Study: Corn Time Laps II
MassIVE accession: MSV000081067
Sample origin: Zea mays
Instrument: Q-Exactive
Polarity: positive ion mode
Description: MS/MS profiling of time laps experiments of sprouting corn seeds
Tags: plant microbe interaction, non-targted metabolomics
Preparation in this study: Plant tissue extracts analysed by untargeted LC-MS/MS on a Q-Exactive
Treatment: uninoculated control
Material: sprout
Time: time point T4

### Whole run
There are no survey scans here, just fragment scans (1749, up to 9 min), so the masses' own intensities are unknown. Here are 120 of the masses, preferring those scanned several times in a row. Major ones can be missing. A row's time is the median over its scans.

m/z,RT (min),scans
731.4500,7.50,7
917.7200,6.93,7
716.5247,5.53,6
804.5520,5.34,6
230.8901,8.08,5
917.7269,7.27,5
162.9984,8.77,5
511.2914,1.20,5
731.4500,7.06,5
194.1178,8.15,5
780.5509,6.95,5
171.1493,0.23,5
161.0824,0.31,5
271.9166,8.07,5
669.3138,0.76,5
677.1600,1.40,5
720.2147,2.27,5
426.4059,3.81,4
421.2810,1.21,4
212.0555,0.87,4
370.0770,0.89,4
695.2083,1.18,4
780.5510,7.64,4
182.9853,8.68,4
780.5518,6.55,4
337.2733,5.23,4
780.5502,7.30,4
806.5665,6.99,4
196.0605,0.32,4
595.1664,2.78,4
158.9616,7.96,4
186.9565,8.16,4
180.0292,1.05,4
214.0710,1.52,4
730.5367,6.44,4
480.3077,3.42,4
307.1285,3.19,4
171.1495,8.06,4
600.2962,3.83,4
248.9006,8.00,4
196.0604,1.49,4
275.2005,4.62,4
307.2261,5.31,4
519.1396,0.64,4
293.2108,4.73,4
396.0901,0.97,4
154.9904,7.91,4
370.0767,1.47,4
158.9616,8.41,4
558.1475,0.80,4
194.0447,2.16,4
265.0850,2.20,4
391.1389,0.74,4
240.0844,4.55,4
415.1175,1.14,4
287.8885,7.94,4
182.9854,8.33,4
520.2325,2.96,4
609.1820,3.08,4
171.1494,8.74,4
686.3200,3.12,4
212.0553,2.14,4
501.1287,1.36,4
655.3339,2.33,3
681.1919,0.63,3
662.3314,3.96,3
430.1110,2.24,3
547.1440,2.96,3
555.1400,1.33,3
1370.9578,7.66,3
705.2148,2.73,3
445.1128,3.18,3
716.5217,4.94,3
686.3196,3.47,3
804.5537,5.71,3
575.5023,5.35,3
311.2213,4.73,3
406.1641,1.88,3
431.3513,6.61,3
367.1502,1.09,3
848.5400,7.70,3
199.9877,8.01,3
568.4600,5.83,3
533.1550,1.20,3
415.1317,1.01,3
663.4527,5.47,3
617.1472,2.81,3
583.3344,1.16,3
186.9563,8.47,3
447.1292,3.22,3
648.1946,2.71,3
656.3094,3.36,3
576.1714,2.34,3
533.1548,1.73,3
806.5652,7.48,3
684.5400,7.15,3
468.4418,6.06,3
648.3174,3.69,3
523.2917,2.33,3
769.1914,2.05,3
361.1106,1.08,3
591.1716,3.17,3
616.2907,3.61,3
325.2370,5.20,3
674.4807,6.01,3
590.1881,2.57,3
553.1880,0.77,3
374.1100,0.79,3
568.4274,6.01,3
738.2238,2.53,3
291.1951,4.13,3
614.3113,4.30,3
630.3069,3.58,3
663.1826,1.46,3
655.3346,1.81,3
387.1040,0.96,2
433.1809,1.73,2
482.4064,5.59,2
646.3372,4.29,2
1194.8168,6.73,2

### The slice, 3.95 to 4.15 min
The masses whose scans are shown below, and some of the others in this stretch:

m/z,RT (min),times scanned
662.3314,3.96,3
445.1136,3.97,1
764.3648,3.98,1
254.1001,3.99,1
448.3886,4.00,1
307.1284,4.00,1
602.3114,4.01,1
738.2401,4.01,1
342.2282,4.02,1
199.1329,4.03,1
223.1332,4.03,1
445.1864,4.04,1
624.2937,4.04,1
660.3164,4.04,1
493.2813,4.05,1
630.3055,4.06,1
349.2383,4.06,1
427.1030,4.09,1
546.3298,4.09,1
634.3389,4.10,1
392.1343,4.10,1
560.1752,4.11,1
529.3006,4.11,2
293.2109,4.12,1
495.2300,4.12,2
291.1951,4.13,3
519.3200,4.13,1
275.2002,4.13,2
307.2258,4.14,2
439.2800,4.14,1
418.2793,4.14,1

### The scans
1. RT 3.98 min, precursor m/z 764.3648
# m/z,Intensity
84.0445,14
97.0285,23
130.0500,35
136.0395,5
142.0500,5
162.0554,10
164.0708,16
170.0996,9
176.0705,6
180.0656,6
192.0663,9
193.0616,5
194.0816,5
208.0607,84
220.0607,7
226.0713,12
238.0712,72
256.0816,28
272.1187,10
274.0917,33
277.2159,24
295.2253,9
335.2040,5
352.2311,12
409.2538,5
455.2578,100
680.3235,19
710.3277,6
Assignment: Fragments with one fitting formula: 142.0500 C6H8NO3+, 130.0500 C5H8NO3+, 97.0285 C5H5O2+, 84.0445 C4H6NO+. No confident formula. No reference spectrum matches.

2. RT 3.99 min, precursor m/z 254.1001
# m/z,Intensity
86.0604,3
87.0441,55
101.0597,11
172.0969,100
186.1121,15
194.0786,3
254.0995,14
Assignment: [M+Na]+ of C10H17NO5; best candidate, uncertain: 2-[acetyl(2-acetyloxyethyl)amino]ethyl acetate, CC(=O)OCCN(CCOC(C)=O)C(C)=O.
Candidates for C10H17NO5 [M+Na]+, with the chance of each:
- 2-[acetyl(2-acetyloxyethyl)amino]ethyl acetate, CC(=O)OCCN(CCOC(C)=O)C(C)=O: 0.65
- something else: 0.35
Peak assignments:
- 87.0441 = C4H7O2+ (C6H10NNaO3 lost)
- 101.0597 = C5H9O2+ (C5H8NNaO3 lost)
- 172.0969 = C8H14NO3+ (C2H3NaO2 lost)
- 186.1121 = C9H16NO3+ (CHNaO2 lost)
- 254.0995 = C10H17NNaO5+ precursor

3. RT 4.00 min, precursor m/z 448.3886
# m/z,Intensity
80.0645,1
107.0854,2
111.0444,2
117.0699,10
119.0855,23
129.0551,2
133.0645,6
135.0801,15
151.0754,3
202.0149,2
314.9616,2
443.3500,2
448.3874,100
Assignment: Likely formula C25H51N3O2 ([M+Na]+, ion C25H51N3NaO2+). Another ion of the same compound would help confirm this.
Peak assignments:
- 107.0854 = C8H11+
- 111.0444 = C6H7O2+
- 117.0699 = C9H9+
- 119.0855 = C9H11+
- 133.0645 = C9H9O+
- 135.0801 = C9H11O+
- 151.0754 = C9H11O2+
- 448.3874 = C25H51N3NaO2+ precursor

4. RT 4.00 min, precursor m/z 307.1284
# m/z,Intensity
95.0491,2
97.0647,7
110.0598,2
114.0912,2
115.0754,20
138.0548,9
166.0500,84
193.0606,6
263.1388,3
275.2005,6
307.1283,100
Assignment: Candidate ion formulas, none certain: C15H19N2O5+ 0.74. The first would be C15H18N2O5 as [M+H]+. Assuming C15H19N2O5+: assigned product ions: 193.0606 C9H9N2O3+, 166.0500 C8H8NO3+, 138.0548 C7H8NO2+, 115.0754 C6H11O2+, 97.0647 C6H9O+. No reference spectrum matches.

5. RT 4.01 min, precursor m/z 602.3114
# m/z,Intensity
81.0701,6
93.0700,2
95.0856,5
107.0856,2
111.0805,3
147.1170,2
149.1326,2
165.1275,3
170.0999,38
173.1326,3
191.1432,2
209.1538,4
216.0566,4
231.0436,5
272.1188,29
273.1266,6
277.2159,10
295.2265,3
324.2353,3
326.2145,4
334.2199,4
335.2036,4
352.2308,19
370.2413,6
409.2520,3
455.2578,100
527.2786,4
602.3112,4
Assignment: Ion formula probably C28H48N3O9S+. Likely class: Carboxylic acids and derivatives. A better scan would help confirm this.
Peak assignments:
- 81.0701 = C6H9+
- 95.0856 = C7H11+
- 170.0999 = C9H16NS+
- 209.1538 = C13H21O2+
- 272.1188 = C18H14N3+
- 277.2159 = C18H29O2+
- 335.2036 = C20H31O2S+
- 352.2308 = C20H34NO2S+
- 370.2413 = C20H36NO3S+
- 455.2578 = C23H39N2O5S+ (C5H9NO4 lost)
- 527.2786 = C26H43N2O7S+ (C2H5NO2 lost)
- 602.3112 = C28H48N3O9S+ precursor

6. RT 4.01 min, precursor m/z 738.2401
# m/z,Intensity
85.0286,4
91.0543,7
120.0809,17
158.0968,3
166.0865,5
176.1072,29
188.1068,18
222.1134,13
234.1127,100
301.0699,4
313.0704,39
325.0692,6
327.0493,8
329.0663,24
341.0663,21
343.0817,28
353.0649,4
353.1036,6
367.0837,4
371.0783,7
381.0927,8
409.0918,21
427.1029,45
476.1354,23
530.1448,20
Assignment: Fragments with one fitting formula: 120.0809 C8H10N+, 91.0543 C7H7+. Often a marker: 120.0809 (phenylalanine immonium); isomers are possible. Candidate ion formulas, none certain: C37H40NO15+ 0.46. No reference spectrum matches.

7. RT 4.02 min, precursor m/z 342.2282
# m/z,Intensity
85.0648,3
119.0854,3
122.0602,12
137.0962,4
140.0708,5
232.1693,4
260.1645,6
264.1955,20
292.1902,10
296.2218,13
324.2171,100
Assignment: Likely formula C18H31NO5 ([M+H]+, ion C18H32NO5+). A better scan would help confirm this.
Peak assignments:
- 122.0602 = C7H8NO+
- 140.0708 = C7H10NO2+
- 232.1693 = C15H22NO+
- 260.1645 = C16H22NO2+
- 264.1955 = C16H26NO2+ (C2H6O3 lost)
- 292.1902 = C17H26NO3+
- 296.2218 = C17H30NO3+ (CH2O2 lost)
- 324.2171 = C18H30NO4+ (H2O lost)

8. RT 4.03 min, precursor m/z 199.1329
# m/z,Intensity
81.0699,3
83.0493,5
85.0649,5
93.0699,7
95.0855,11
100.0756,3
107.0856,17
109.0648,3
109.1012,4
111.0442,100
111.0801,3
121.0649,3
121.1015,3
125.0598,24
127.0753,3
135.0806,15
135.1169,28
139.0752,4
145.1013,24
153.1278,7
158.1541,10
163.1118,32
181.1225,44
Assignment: Composition C11H19O3+; not identified further.
Peak assignments:
- 83.0493 = C5H7O+ (C6H12O2 lost)
- 85.0649 = C5H9O+ (C6H10O2 lost)
- 93.0699 = C7H9+ (C4H10O3 lost)
- 95.0855 = C7H11+ (C4H8O3 lost)
- 107.0856 = C8H11+ (C3H8O3 lost)
- 109.1012 = C8H13+ (C3H6O3 lost)
- 111.0442 = C6H7O2+ (C5H12O lost)
- 125.0598 = C7H9O2+ (C4H10O lost)
- 135.0806 = C9H11O+
- 135.1169 = C10H15+ (CH2O2 + H2O lost)
- 145.1013 = C11H13+ (3 H2O lost)
- 153.1278 = C10H17O+ (CH2O2 lost)
- 163.1118 = C11H15O+ (2 H2O lost)
- 181.1225 = C11H17O2+ (H2O lost)

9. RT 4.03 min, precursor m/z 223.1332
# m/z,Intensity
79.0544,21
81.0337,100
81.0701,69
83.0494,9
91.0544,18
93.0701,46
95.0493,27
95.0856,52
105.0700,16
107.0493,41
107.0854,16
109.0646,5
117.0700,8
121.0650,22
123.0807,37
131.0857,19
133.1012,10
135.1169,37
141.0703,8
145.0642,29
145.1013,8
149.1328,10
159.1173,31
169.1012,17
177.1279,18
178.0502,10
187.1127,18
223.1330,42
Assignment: Composition C13H19O3+; not identified further.
Peak assignments:
- 79.0544 = C6H7+ (C7H12O3 lost)
- 81.0337 = C5H5O+ (C8H14O2 lost)
- 81.0701 = C6H9+ (C7H10O3 lost)
- 83.0494 = C5H7O+ (C8H12O2 lost)
- 91.0544 = C7H7+ (C6H12O3 lost)
- 93.0701 = C7H9+ (C6H10O3 lost)
- 95.0493 = C6H7O+ (C7H12O2 lost)
- 95.0856 = C7H11+ (C6H8O3 lost)
- 105.0700 = C8H9+ (C5H10O3 lost)
- 107.0493 = C7H7O+ (C6H12O2 lost)
- 107.0854 = C8H11+ (C5H8O3 lost)
- 109.0646 = C7H9O+ (C6H10O2 lost)
- 117.0700 = C9H9+ (C4H10O3 lost)
- 121.0650 = C8H9O+ (C5H10O2 lost)
- 123.0807 = C8H11O+ (C5H8O2 lost)
- 131.0857 = C10H11+ (C3H8O3 lost)
- 133.1012 = C10H13+ (C3H6O3 lost)
- 135.1169 = C10H15+ (C3H4O3 lost)
- 141.0703 = C11H9+
- 145.0642 = C10H9O+
- 145.1013 = C11H13+ (C2H6O3 lost)
- 149.1328 = C11H17+ (C2H2O3 lost)
- 159.1173 = C12H15+ (CH2O2 + H2O lost)
- 169.1012 = C13H13+ (3 H2O lost)
- 177.1279 = C12H17O+ (CH2O2 lost)
- 187.1127 = C13H15O+ (2 H2O lost)
- 223.1330 = C13H19O3+ precursor

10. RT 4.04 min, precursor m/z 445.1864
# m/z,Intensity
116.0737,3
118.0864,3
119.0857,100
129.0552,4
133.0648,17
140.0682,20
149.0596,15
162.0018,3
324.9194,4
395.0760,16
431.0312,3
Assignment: Ion formula probably C24H29O8+.
Peak assignments:
- 119.0857 = C9H11+
- 133.0648 = C9H9O+
- 149.0596 = C9H9O2+

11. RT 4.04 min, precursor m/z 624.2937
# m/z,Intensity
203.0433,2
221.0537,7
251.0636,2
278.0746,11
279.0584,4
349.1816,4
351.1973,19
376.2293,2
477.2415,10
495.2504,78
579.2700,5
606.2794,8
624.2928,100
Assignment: Ion formula probably C28H47N3NaO9S+. Likely class: Carboxylic acids and derivatives.
Peak assignments:
- 221.0537 = C8H10N2NaO4+
- 349.1816 = C18H30NaO3S+
- 495.2504 = C23H40N2NaO6S+ (C5H7NO3 lost)
- 579.2700 = C27H44N2NaO8S+ (CH3NO lost)
- 606.2794 = C28H45N3NaO8S+ (H2O lost)
- 624.2928 = C28H47N3NaO9S+ precursor

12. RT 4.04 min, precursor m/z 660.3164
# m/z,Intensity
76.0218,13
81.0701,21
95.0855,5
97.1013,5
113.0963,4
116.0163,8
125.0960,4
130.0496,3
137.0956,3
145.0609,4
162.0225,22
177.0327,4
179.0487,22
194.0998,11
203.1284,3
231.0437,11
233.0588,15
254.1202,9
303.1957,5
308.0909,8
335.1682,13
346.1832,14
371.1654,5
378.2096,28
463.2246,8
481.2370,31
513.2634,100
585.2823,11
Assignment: Mass differences fit C2H5NO2 to 585.2823. Fragments with one fitting formula: 97.1013 C7H13+, 95.0855 C7H11+, 81.0701 C6H9+. Candidate ion formulas, none certain: C30H50N3O11S+ 0.18. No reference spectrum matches.

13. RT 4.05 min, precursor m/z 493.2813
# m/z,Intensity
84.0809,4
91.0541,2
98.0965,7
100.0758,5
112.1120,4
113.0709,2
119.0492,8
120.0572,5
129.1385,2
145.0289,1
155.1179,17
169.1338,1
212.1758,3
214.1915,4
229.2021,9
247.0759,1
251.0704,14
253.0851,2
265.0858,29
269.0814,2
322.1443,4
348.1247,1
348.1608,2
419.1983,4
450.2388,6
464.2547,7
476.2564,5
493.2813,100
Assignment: [M+H]+ of C28H36N4O4; a weak lead is O=C1C2c3cc(ccc3OC2c2ccc(O)cc2)C2CC(O)=NCCCN1CCCCNCCCN2 or something close to it.
Candidates for C28H36N4O4 [M+H]+, with the chance of each:
- O=C1C2c3cc(ccc3OC2c2ccc(O)cc2)C2CC(O)=NCCCN1CCCCNCCCN2: 0.35
- O=C1CC2NCCCNCCCCN(CCCN1)C(=O)C=Cc1ccc(O)c(c1)Oc1ccc2cc1: 0.12
- O=C1CC2NCCCNCCCCN(CCCN1)C(=O)C1c3c(cccc32)OC1c1ccc(O)cc1: 0.11
- O=C1CC2NCCCCNCCCN(CCCN1)C(=O)C1c3cc2ccc3OC1c1ccc(O)cc1: 0.06
- something else: 0.36
Peak assignments:
- 84.0809 = C5H10N+
- 91.0541 = C7H7+
- 98.0965 = C6H12N+
- 100.0758 = C5H10NO+
- 112.1120 = C7H14N+
- 113.0709 = C5H9N2O+
- 119.0492 = C8H7O+
- 120.0572 = C8H8O+•
- 129.1385 = C7H17N2+
- 155.1179 = C8H15N2O+
- 212.1758 = C11H22N3O+
- 214.1915 = C11H24N3O+
- 229.2021 = C11H25N4O+
- 251.0704 = C16H11O3+
- 253.0851 = C16H13O3+
- 265.0858 = C17H13O3+
- 322.1443 = C20H20NO3+ (C8H17N3O lost)
- 348.1247 = C21H18NO4+ (C7H19N3 lost)
- 348.1608 = C22H22NO3+ (C6H15N3O lost)
- 419.1983 = C25H27N2O4+ (C3H10N2 lost)
- 450.2388 = C26H32N3O4+ (C2H5N lost)
- 464.2547 = C27H34N3O4+ (CH3N lost)
- 476.2564 = C28H34N3O4+ (NH3 lost)
- 493.2813 = C28H37N4O4+ precursor

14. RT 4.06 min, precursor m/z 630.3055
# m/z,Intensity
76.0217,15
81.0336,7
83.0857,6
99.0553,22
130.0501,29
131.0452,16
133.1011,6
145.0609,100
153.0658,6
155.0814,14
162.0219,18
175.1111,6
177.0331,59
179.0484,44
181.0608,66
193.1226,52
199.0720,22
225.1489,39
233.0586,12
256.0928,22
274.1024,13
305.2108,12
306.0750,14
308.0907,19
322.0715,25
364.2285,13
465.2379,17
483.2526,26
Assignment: Ion formula probably C29H48N3O10S+. A better scan would help confirm this.
Peak assignments:
- 76.0217 = C2H6NS+
- 81.0336 = C5H5O+
- 83.0857 = C6H11+
- 99.0553 = C4H7N2O+
- 130.0501 = C5H8NO3+
- 131.0452 = C4H7N2O3+
- 133.1011 = C10H13+
- 145.0609 = C5H9N2O3+
- 153.0658 = C7H9N2O2+
- 155.0814 = C7H11N2O2+
- 162.0219 = C5H8NO3S+
- 175.1111 = C12H15O+
- 181.0608 = C8H9N2O3+
- 193.1226 = C12H17O2+
- 199.0720 = C8H11N2O4+
- 225.1489 = C13H21O3+
- 233.0586 = C8H13N2O4S+
- 256.0928 = C10H14N3O5+
- 305.2108 = C19H29O3+
- 465.2379 = C27H33N2O5+
- 483.2526 = C24H39N2O6S+ (C5H9NO4 lost)

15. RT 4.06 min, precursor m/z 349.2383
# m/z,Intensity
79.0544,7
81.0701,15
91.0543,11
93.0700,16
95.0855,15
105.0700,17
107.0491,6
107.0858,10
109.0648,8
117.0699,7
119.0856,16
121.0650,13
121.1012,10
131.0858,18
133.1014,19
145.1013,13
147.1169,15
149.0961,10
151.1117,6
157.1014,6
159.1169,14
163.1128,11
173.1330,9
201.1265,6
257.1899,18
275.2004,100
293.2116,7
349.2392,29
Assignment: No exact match. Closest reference: FA 18:2;O3 ([M+H-2H2O]+ 293.2111), shifted by +56.0262 (+C3H4O). That gives C21H33O4+. The scaffold is a hypothesis.
Peak assignments:
- 79.0544 = C6H7+
- 81.0701 = C6H9+
- 91.0543 = C7H7+
- 93.0700 = C7H9+
- 95.0855 = C7H11+
- 105.0700 = C8H9+
- 107.0491 = C7H7O+
- 107.0858 = C8H11+
- 109.0648 = C7H9O+
- 117.0699 = C9H9+
- 119.0856 = C9H11+
- 121.0650 = C8H9O+
- 121.1012 = C9H13+
- 131.0858 = C10H11+
- 133.1014 = C10H13+
- 145.1013 = C11H13+
- 147.1169 = C11H15+
- 149.0961 = C10H13O+
- 151.1117 = C10H15O+ (C11H18O3 lost)
- 159.1169 = C12H15+ (C9H18O4 lost)
- 163.1128 = C11H15O+ (C10H18O3 lost)
- 173.1330 = C13H17+ (C8H16O4 lost)
- 201.1265 = C14H17O+ (C7H16O3 lost)
- 257.1899 = C18H25O+ (C3H8O3 lost)
- 275.2004 = C18H27O2+ (C3H6O2 lost)
- 293.2116 = C18H29O3+ (C3H4O lost)
- 349.2392 = C21H33O4+ precursor

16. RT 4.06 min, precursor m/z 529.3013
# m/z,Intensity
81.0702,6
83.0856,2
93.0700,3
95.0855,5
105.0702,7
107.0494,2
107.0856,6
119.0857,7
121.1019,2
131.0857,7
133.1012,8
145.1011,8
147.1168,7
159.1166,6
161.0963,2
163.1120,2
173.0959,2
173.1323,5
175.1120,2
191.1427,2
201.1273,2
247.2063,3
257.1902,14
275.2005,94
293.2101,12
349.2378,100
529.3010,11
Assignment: Likely formula C27H44O10 ([M+H]+, ion C27H45O10+). Likely class: Fatty Acyls.
Candidates for C27H44O10 [M+H]+, with the chance of each:
- CCC=CCC1C(=O)C=CC1CCCCCCCC(=O)OCC(O)COC1OC(CO)C(O)C(O)C1O: 0.13
- something else: 0.87
Peak assignments:
- 81.0702 = C6H9+
- 95.0855 = C7H11+
- 105.0702 = C8H9+
- 107.0856 = C8H11+
- 119.0857 = C9H11+
- 131.0857 = C10H11+
- 133.1012 = C10H13+
- 145.1011 = C11H13+
- 147.1168 = C11H15+
- 159.1166 = C12H15+
- 173.1323 = C13H17+
- 257.1902 = C18H25O+
- 275.2005 = C18H27O2+
- 293.2101 = C18H29O3+
- 349.2378 = C21H33O4+ (C6H12O6 lost)
- 529.3010 = C27H45O10+ precursor

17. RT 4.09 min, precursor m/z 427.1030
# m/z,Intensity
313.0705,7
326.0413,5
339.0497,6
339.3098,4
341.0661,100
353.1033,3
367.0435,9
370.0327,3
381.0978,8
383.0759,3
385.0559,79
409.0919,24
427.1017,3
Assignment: Composition C22H19O9+; not identified further.
Peak assignments:
- 313.0705 = C17H13O6+ (C5H6O3 lost)
- 339.0497 = C18H11O7+ (C4H8O2 lost)
- 341.0661 = C18H13O7+ (C4H6O2 lost)
- 367.0435 = C19H11O8+ (C3H8O lost)
- 381.0978 = C21H17O7+ (CH2O2 lost)
- 385.0559 = C19H13O9+ (C3H6 lost)
- 409.0919 = C22H17O8+ (H2O lost)
- 427.1017 = C22H19O9+ precursor

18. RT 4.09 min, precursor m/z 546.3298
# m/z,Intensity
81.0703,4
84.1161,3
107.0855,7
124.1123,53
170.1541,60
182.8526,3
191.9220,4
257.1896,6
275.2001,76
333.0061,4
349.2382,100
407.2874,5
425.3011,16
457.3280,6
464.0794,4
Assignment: Ion formula probably C27H48NO10+. A better scan would help confirm this.
Peak assignments:
- 107.0855 = C8H11+
- 170.1541 = C10H20NO+
- 257.1896 = C18H25O+
- 275.2001 = C18H27O2+
- 349.2382 = C21H33O4+ (C6H15NO6 lost)

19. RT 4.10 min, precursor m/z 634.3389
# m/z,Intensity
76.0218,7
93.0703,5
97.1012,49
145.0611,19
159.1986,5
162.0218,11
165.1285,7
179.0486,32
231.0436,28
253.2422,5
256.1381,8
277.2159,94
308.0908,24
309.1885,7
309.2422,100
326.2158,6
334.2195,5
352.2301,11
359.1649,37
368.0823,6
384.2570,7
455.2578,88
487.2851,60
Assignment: Likely formula C29H51N3O10S ([M+H]+, ion C29H52N3O10S+).
Peak assignments:
- 76.0218 = C2H6NS+
- 93.0703 = C7H9+
- 97.1012 = C7H13+
- 145.0611 = C5H9N2O3+
- 162.0218 = C5H8NO3S+
- 256.1381 = C9H22NO7+
- 277.2159 = C18H29O2+
- 309.1885 = C18H29O2S+
- 309.2422 = C19H33O3+
- 326.2158 = C18H32NO2S+
- 334.2195 = C20H32NOS+
- 352.2301 = C20H34NO2S+
- 384.2570 = C21H38NO3S+
- 455.2578 = C23H39N2O5S+ (C6H13NO5 lost)
- 487.2851 = C24H43N2O6S+ (C5H9NO4 lost)

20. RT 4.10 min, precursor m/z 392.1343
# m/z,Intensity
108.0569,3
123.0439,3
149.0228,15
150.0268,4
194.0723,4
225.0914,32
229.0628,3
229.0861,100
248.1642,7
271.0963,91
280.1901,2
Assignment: Ion formula probably C19H22NO8+.
Peak assignments:
- 149.0228 = C8H5O3+
- 225.0914 = C15H13O2+ (C4H9NO6 lost)
- 229.0861 = C14H13O3+ (C5H9NO5 lost)
- 271.0963 = C16H15O4+ (C3H7NO4 lost)

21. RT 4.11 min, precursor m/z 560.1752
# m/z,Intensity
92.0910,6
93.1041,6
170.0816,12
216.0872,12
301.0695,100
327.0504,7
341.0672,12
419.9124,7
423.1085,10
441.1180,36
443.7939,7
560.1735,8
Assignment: Ion formula probably C27H30NO12+. A better scan would help confirm this.
Peak assignments:
- 170.0816 = C8H12NO3+
- 216.0872 = C9H14NO5+
- 301.0695 = C16H13O6+
- 327.0504 = C17H11O7+
- 341.0672 = C18H13O7+
- 423.1085 = C23H19O8+ (C4H11NO4 lost)
- 441.1180 = C23H21O9+ (C4H9NO3 lost)
- 560.1735 = C27H30NO12+ precursor

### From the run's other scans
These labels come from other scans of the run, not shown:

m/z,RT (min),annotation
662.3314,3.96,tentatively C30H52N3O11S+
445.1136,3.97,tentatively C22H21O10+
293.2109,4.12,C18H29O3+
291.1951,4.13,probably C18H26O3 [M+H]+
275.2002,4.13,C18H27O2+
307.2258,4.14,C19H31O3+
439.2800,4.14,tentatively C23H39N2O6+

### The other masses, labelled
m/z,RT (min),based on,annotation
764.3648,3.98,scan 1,unknown
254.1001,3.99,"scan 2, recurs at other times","tentatively 2-[acetyl(2-acetyloxyethyl)amino]ethyl acetate, C10H17NO5 [M+Na]+, usually a lab contaminant (perhaps background, or a peak's tail)"
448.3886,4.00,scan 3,probably C25H51N3O2 [M+Na]+
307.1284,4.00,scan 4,unknown
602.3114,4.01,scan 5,tentatively C28H48N3O9S+
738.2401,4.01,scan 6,unknown
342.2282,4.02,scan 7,probably C18H31NO5 [M+H]+
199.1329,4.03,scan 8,C11H19O3+
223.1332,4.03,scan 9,C13H19O3+
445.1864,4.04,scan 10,tentatively C24H29O8+
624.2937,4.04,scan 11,tentatively C28H47N3NaO9S+
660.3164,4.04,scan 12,unknown
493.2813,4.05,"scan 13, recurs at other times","tentatively O=C1C2c3cc(ccc3OC2c2ccc(O)cc2)C2CC(O)=NCCCN1CCCCNCCCN2 or an isomer, C28H36N4O4 [M+H]+ (perhaps background, or a peak's tail)"
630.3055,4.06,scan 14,tentatively C29H48N3O10S+
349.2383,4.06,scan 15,C21H33O4+
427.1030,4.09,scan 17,C22H19O9+
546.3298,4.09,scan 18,tentatively C27H48NO10+
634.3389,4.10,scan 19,probably C29H51N3O10S [M+H]+
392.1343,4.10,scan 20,tentatively C19H22NO8+
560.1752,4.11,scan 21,tentatively C27H30NO12+
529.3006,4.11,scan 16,probably C27H44O10 [M+H]+
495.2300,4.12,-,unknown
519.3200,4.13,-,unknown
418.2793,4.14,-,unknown